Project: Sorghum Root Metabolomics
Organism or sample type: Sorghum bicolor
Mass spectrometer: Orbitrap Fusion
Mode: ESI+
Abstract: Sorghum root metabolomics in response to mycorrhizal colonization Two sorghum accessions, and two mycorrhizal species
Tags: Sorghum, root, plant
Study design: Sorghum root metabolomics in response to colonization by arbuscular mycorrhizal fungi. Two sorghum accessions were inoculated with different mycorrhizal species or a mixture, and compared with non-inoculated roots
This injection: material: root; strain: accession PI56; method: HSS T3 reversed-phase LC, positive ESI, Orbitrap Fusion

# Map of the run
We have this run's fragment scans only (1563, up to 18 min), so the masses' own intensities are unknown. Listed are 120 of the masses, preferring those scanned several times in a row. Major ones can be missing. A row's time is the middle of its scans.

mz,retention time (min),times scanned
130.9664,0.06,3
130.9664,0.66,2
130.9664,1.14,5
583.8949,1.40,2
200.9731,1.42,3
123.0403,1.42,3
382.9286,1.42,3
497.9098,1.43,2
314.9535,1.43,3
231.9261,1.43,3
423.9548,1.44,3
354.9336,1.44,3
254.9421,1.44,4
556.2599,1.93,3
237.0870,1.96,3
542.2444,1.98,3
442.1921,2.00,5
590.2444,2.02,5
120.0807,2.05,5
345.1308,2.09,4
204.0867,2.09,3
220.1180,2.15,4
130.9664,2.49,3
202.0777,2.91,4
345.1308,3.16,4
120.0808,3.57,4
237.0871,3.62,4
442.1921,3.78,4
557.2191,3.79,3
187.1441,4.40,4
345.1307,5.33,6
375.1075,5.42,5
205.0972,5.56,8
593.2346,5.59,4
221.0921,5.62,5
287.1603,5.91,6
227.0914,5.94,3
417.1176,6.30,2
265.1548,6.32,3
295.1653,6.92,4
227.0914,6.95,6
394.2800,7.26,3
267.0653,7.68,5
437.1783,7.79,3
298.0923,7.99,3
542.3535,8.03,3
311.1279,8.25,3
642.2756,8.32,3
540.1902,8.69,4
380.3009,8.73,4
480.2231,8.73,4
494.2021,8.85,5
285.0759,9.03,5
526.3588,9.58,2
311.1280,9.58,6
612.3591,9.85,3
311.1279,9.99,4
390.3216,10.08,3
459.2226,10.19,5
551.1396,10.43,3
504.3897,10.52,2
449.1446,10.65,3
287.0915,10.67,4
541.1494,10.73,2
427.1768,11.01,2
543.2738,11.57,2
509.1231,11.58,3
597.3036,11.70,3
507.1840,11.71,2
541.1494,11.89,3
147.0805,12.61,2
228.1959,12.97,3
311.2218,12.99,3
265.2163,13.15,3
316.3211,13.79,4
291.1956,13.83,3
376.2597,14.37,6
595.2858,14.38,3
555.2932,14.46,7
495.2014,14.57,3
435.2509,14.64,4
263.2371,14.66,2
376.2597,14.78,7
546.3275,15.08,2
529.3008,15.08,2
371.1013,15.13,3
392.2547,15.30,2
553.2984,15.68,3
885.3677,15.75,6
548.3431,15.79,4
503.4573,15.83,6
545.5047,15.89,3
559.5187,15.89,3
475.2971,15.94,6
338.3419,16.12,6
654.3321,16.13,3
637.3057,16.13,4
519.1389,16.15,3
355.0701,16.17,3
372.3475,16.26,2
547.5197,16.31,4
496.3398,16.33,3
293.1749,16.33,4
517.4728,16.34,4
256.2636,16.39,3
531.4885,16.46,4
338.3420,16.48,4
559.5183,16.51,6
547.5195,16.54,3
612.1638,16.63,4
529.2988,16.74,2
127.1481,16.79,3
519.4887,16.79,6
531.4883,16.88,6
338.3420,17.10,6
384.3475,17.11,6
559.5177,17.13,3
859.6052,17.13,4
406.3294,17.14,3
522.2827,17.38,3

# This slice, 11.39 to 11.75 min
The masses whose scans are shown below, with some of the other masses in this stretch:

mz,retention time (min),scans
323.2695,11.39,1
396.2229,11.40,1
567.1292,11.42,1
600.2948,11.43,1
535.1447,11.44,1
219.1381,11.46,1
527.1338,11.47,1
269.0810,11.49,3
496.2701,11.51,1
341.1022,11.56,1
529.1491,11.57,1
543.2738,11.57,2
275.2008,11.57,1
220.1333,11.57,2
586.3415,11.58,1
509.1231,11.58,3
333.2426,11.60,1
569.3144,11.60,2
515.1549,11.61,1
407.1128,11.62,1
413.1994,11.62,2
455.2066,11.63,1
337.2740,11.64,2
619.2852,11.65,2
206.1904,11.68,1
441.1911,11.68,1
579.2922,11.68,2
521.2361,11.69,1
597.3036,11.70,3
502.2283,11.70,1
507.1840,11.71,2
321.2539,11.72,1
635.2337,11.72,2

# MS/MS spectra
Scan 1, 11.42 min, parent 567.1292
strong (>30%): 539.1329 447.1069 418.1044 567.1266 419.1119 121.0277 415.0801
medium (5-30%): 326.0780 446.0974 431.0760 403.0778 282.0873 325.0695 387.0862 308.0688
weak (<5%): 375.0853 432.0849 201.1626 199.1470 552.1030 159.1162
Likely formula C32H22O10 ([M+H]+, ion C32H23O10+). (p = 0.76).
Annotated peaks:
  m/z 121.0277 C7H5O2+
  m/z 325.0695 C18H13O6+
  m/z 326.0780 C18H14O6+•
  m/z 375.0853 C22H15O6+
  m/z 415.0801 C24H15O7+
  m/z 419.1119 C24H19O7+
  m/z 446.0974 C25H18O8+•
  m/z 539.1329 C31H23O9+ (CO lost)
  m/z 567.1266 C32H23O10+ precursor

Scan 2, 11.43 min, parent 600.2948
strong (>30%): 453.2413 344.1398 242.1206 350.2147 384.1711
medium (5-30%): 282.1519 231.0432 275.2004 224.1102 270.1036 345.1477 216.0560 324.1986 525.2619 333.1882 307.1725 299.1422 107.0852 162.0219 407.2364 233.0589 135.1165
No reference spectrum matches. No formula scored well. By mass alone: 135.1165 C10H15+, 107.0852 C8H11+.

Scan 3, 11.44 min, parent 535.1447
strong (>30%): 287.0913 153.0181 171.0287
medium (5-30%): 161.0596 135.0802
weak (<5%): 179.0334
Ion formula C25H27O13+; adduct and structure open.

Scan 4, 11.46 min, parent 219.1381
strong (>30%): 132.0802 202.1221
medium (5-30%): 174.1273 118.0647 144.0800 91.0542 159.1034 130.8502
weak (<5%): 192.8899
Ion formula C14H19O2+; adduct and structure open. A better scan would help confirm this. Much of the strong signal is not assigned to this ion.

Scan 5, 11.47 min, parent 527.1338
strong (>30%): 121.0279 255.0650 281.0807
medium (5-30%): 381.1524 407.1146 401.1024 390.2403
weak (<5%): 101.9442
Tentative composition C30H23O9+. (p = 0.74).
Annotated peaks:
  m/z 121.0279 C7H5O2+
  m/z 255.0650 C15H11O4+

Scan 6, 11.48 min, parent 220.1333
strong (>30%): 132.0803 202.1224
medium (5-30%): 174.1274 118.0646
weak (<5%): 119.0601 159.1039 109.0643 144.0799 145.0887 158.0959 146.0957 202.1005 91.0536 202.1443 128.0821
Likely formula C13H17NO2 ([M+H]+, ion C13H18NO2+). (p = 0.99).
Annotated peaks:
  m/z 118.0646 C8H8N+
  m/z 132.0803 C9H10N+ (C4H8O2 lost)
  m/z 174.1274 C12H16N+ (CH2O2 lost)
  m/z 202.1224 C13H16NO+ (H2O lost)

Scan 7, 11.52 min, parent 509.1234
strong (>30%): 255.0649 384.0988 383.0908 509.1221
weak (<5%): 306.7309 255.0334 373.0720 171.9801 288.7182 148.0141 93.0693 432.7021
Tentative composition C30H21O8+. This ion alone may not settle the call. (p = 0.71).
Annotated peaks:
  m/z 255.0649 C15H11O4+
  m/z 383.0908 C24H15O5+
  m/z 384.0988 C24H16O5+•
  m/z 509.1221 C30H21O8+ precursor

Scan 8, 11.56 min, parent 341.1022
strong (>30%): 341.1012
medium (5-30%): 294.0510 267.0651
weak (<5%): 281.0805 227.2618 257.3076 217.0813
Tentative composition C19H17O6+. (p = 0.75).
Structure candidates for C19H16O6 [M+H]+, most likely first:
  0.17 COc1cc2oc3c(c(=O)c2c(O)c1C)-c1ccccc1OC3OC
  0.15 COC(=O)c1ccc2c(c1)C(=O)C(=Cc1cc(OC)ccc1OC)O2
  0.09 COC(=O)c1ccc2c(c1)C(=O)C(=Cc1ccc(OC)c(OC)c1)O2
  0.59 not listed
Annotated peaks:
  m/z 281.0805 C17H13O4+ (C2H4O2 lost)
  m/z 294.0510 C17H10O5+•
  m/z 341.1012 C19H17O6+ precursor

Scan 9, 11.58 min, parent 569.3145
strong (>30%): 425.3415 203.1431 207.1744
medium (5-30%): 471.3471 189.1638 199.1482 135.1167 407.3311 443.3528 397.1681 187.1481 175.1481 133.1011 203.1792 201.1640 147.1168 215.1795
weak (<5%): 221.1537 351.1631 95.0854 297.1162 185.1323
Likely formula C30H48O8S ([M+H]+, ion C30H49O8S+).

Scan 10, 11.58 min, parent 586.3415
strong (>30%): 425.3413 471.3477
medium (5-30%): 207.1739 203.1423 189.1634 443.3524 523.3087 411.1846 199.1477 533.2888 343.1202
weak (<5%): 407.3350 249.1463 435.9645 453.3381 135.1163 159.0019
Elutes with scan 9, and the two masses fit one molecule, C30H48O8S, as [M+H]+ there and [M+NH4]+ here. So this ion is probably C30H52NO8S+.

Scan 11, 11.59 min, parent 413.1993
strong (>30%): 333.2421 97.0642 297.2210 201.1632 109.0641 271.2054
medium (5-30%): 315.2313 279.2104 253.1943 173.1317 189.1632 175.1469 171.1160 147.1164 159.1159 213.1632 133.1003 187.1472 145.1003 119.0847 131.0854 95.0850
Likely formula C21H32O6S ([M+H]+, ion C21H33O6S+). (p = 0.99). Class: Steroids and steroid derivatives.
Annotated peaks:
  m/z 95.0850 C7H11+
  m/z 97.0642 C6H9O+
  m/z 109.0641 C7H9O+
  m/z 119.0847 C9H11+
  m/z 131.0854 C10H11+
  m/z 133.1003 C10H13+
  m/z 145.1003 C11H13+
  m/z 147.1164 C11H15+
  m/z 159.1159 C12H15+
  m/z 171.1160 C13H15+
  m/z 173.1317 C13H17+
  m/z 175.1469 C13H19+
  m/z 187.1472 C14H19+
  m/z 189.1632 C14H21+
  m/z 201.1632 C15H21+
  m/z 213.1632 C16H21+
  m/z 253.1943 C19H25+
  m/z 271.2054 C19H27O+
  m/z 315.2313 C21H31O2+ (H2O4S lost)

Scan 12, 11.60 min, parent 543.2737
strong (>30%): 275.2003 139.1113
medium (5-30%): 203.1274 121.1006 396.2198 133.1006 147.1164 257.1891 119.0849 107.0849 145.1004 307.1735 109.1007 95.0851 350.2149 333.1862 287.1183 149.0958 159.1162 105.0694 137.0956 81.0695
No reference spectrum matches. No formula scored well. By mass alone: 159.1162 C12H15+, 149.0958 C10H13O+, 147.1164 C11H15+, 145.1004 C11H13+, 139.1113 C9H15O+, 137.0956 C9H13O+, 133.1006 C10H13+, 121.1006 C9H13+, 119.0849 C9H11+, 109.1007 C8H13+, 107.0849 C8H11+, 105.0694 C8H9+, 95.0851 C7H11+, 81.0695 C6H9+.

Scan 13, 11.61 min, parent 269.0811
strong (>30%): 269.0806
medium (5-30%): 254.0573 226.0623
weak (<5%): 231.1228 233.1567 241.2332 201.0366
Likely formula C16H12O4 ([M+H]+, ion C16H13O4+). (p = 0.87).
Annotated peaks:
  m/z 226.0623 C14H10O3+•
  m/z 254.0573 C15H10O4+•
  m/z 269.0806 C16H13O4+ precursor

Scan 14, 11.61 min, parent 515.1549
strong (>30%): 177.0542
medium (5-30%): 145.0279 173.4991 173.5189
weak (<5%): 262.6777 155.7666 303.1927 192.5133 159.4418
Ion formula C26H27O11+; adduct and structure open. (p = 0.98).
Annotated peaks:
  m/z 145.0279 C9H5O2+
  m/z 177.0542 C10H9O3+

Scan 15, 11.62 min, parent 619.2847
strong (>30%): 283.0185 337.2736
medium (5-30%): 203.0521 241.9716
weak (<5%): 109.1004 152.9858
Probably LPI 18:2, C27H49O12P, as [M+Na]+. (p = 0.89).
Annotated peaks:
  m/z 109.1004 C8H13+
  m/z 203.0521 C6H12NaO6+
  m/z 283.0185 C6H13NaO9P+

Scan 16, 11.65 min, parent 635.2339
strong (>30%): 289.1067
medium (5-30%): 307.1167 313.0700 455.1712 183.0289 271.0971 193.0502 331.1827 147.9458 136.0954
Likely formula C31H38O14 ([M+H]+, ion C31H39O14+). (p = 0.83).
Annotated peaks:
  m/z 183.0289 C8H7O5+
  m/z 289.1067 C16H17O5+
  m/z 307.1167 C16H19O6+
  m/z 313.0700 C17H13O6+

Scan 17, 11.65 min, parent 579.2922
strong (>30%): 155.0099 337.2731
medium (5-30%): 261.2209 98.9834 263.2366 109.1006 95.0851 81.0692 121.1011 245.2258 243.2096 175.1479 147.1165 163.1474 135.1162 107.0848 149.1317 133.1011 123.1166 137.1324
Tentative composition C27H48O11P+. (p = 0.81). Class: Glycerophospholipids.
Annotated peaks:
  m/z 81.0692 C6H9+
  m/z 95.0851 C7H11+
  m/z 98.9834 H4O4P+
  m/z 107.0848 C8H11+
  m/z 109.1006 C8H13+
  m/z 121.1011 C9H13+
  m/z 123.1166 C9H15+
  m/z 133.1011 C10H13+
  m/z 135.1162 C10H15+
  m/z 137.1324 C10H17+
  m/z 147.1165 C11H15+
  m/z 149.1317 C11H17+
  m/z 155.0099 C3H8O5P+
  m/z 163.1474 C12H19+
  m/z 175.1479 C13H19+
  m/z 243.2096 C18H27+
  m/z 245.2258 C18H29+
  m/z 261.2209 C18H29O+
  m/z 263.2366 C18H31O+
  m/z 337.2731 C21H37O3+

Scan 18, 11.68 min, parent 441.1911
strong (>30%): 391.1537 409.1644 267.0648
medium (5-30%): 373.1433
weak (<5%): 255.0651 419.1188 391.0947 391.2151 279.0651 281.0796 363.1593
Likely formula C25H28O7 ([M+H]+, ion C25H29O7+).

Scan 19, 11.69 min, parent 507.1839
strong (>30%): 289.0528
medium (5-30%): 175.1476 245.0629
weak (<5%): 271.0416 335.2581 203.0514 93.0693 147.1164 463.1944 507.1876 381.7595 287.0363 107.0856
Tentative composition C23H32NaO11+. (p = 0.75).
Annotated peaks:
  m/z 175.1476 C13H19+
  m/z 245.0629 C8H14NaO7+
  m/z 289.0528 C9H14NaO9+
  m/z 507.1876 C23H32NaO11+ precursor

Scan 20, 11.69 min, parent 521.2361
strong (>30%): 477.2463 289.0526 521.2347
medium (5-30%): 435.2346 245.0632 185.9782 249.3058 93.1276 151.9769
Likely formula C25H38O10 ([M+Na]+, ion C25H38NaO10+).

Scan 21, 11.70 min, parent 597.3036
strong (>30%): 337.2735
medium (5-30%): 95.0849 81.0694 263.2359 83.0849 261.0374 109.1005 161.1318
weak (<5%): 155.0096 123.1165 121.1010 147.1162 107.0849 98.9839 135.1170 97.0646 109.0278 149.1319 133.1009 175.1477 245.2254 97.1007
Appears at about the same time as scan 15, and together they fit one molecule, C27H49O12P, as [M+Na]+ there and [M+H]+ here. So this ion is probably C27H50O12P+.

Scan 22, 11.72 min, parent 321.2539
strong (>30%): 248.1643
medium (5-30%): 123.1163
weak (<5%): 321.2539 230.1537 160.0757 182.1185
Likely formula C19H32N2O2 ([M+H]+, ion C19H33N2O2+). (p = 0.82).
Annotated peaks:
  m/z 123.1163 C9H15+
  m/z 248.1643 C15H22NO2+ (C4H11N lost)
  m/z 321.2539 C19H33N2O2+ precursor

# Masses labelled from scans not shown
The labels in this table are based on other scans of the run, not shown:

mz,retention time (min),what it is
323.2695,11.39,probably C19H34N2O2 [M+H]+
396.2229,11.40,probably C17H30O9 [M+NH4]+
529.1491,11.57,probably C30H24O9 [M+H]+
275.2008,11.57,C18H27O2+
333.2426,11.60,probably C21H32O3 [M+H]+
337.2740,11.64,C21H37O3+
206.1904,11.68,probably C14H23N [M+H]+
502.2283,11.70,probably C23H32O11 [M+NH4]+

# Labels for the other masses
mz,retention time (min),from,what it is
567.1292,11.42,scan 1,probably C32H22O10 [M+H]+
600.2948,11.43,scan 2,unknown
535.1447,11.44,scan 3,probably C25H27O13+
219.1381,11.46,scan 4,probably C14H19O2+ (the spectrum may be mixed)
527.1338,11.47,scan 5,tentatively C30H23O9+
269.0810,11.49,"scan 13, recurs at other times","probably C16H12O4 [M+H]+ (perhaps background, or a peak's tail)"
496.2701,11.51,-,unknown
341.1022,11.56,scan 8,tentatively C19H17O6+
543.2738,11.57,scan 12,unknown
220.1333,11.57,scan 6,probably C13H17NO2 [M+H]+
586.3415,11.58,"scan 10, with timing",probably [M+NH4]+ of the molecule that gives 569.3144 (C30H48O8S)
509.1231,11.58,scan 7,tentatively C30H21O8+
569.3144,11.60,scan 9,probably C30H48O8S [M+H]+
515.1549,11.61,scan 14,C26H27O11+
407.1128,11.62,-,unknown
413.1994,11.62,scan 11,probably C21H32O6S [M+H]+
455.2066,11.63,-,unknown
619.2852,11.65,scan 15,"likely LPI 18:2, C27H49O12P [M+Na]+"
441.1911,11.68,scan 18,probably C25H28O7 [M+H]+
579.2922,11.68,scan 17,tentatively C27H48O11P+
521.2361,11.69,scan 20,probably C25H38O10 [M+Na]+
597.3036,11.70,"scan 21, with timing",probably [M+H]+ of the molecule that gives 619.2852 (likely LPI 18:2)
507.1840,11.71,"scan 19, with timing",probably [M+Na]+ of the molecule that gives 502.2283 (C23H32O11)
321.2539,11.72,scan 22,probably C19H32N2O2 [M+H]+
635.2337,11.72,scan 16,probably C31H38O14 [M+H]+

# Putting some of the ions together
- At 11.60 min, 2 masses probably come from one molecule, C30H48O8S: 569.3144 [M+H]+ and 586.3415 [M+NH4]+.
- At 11.65 min, 2 masses probably come from one molecule, likely LPI 18:2 (C27H49O12P): 619.2852 [M+Na]+ and 597.3036 [M+H]+.
- At 11.70 min, 2 masses probably come from one molecule, C23H32O11: 502.2283 [M+NH4]+ and 507.1840 [M+Na]+.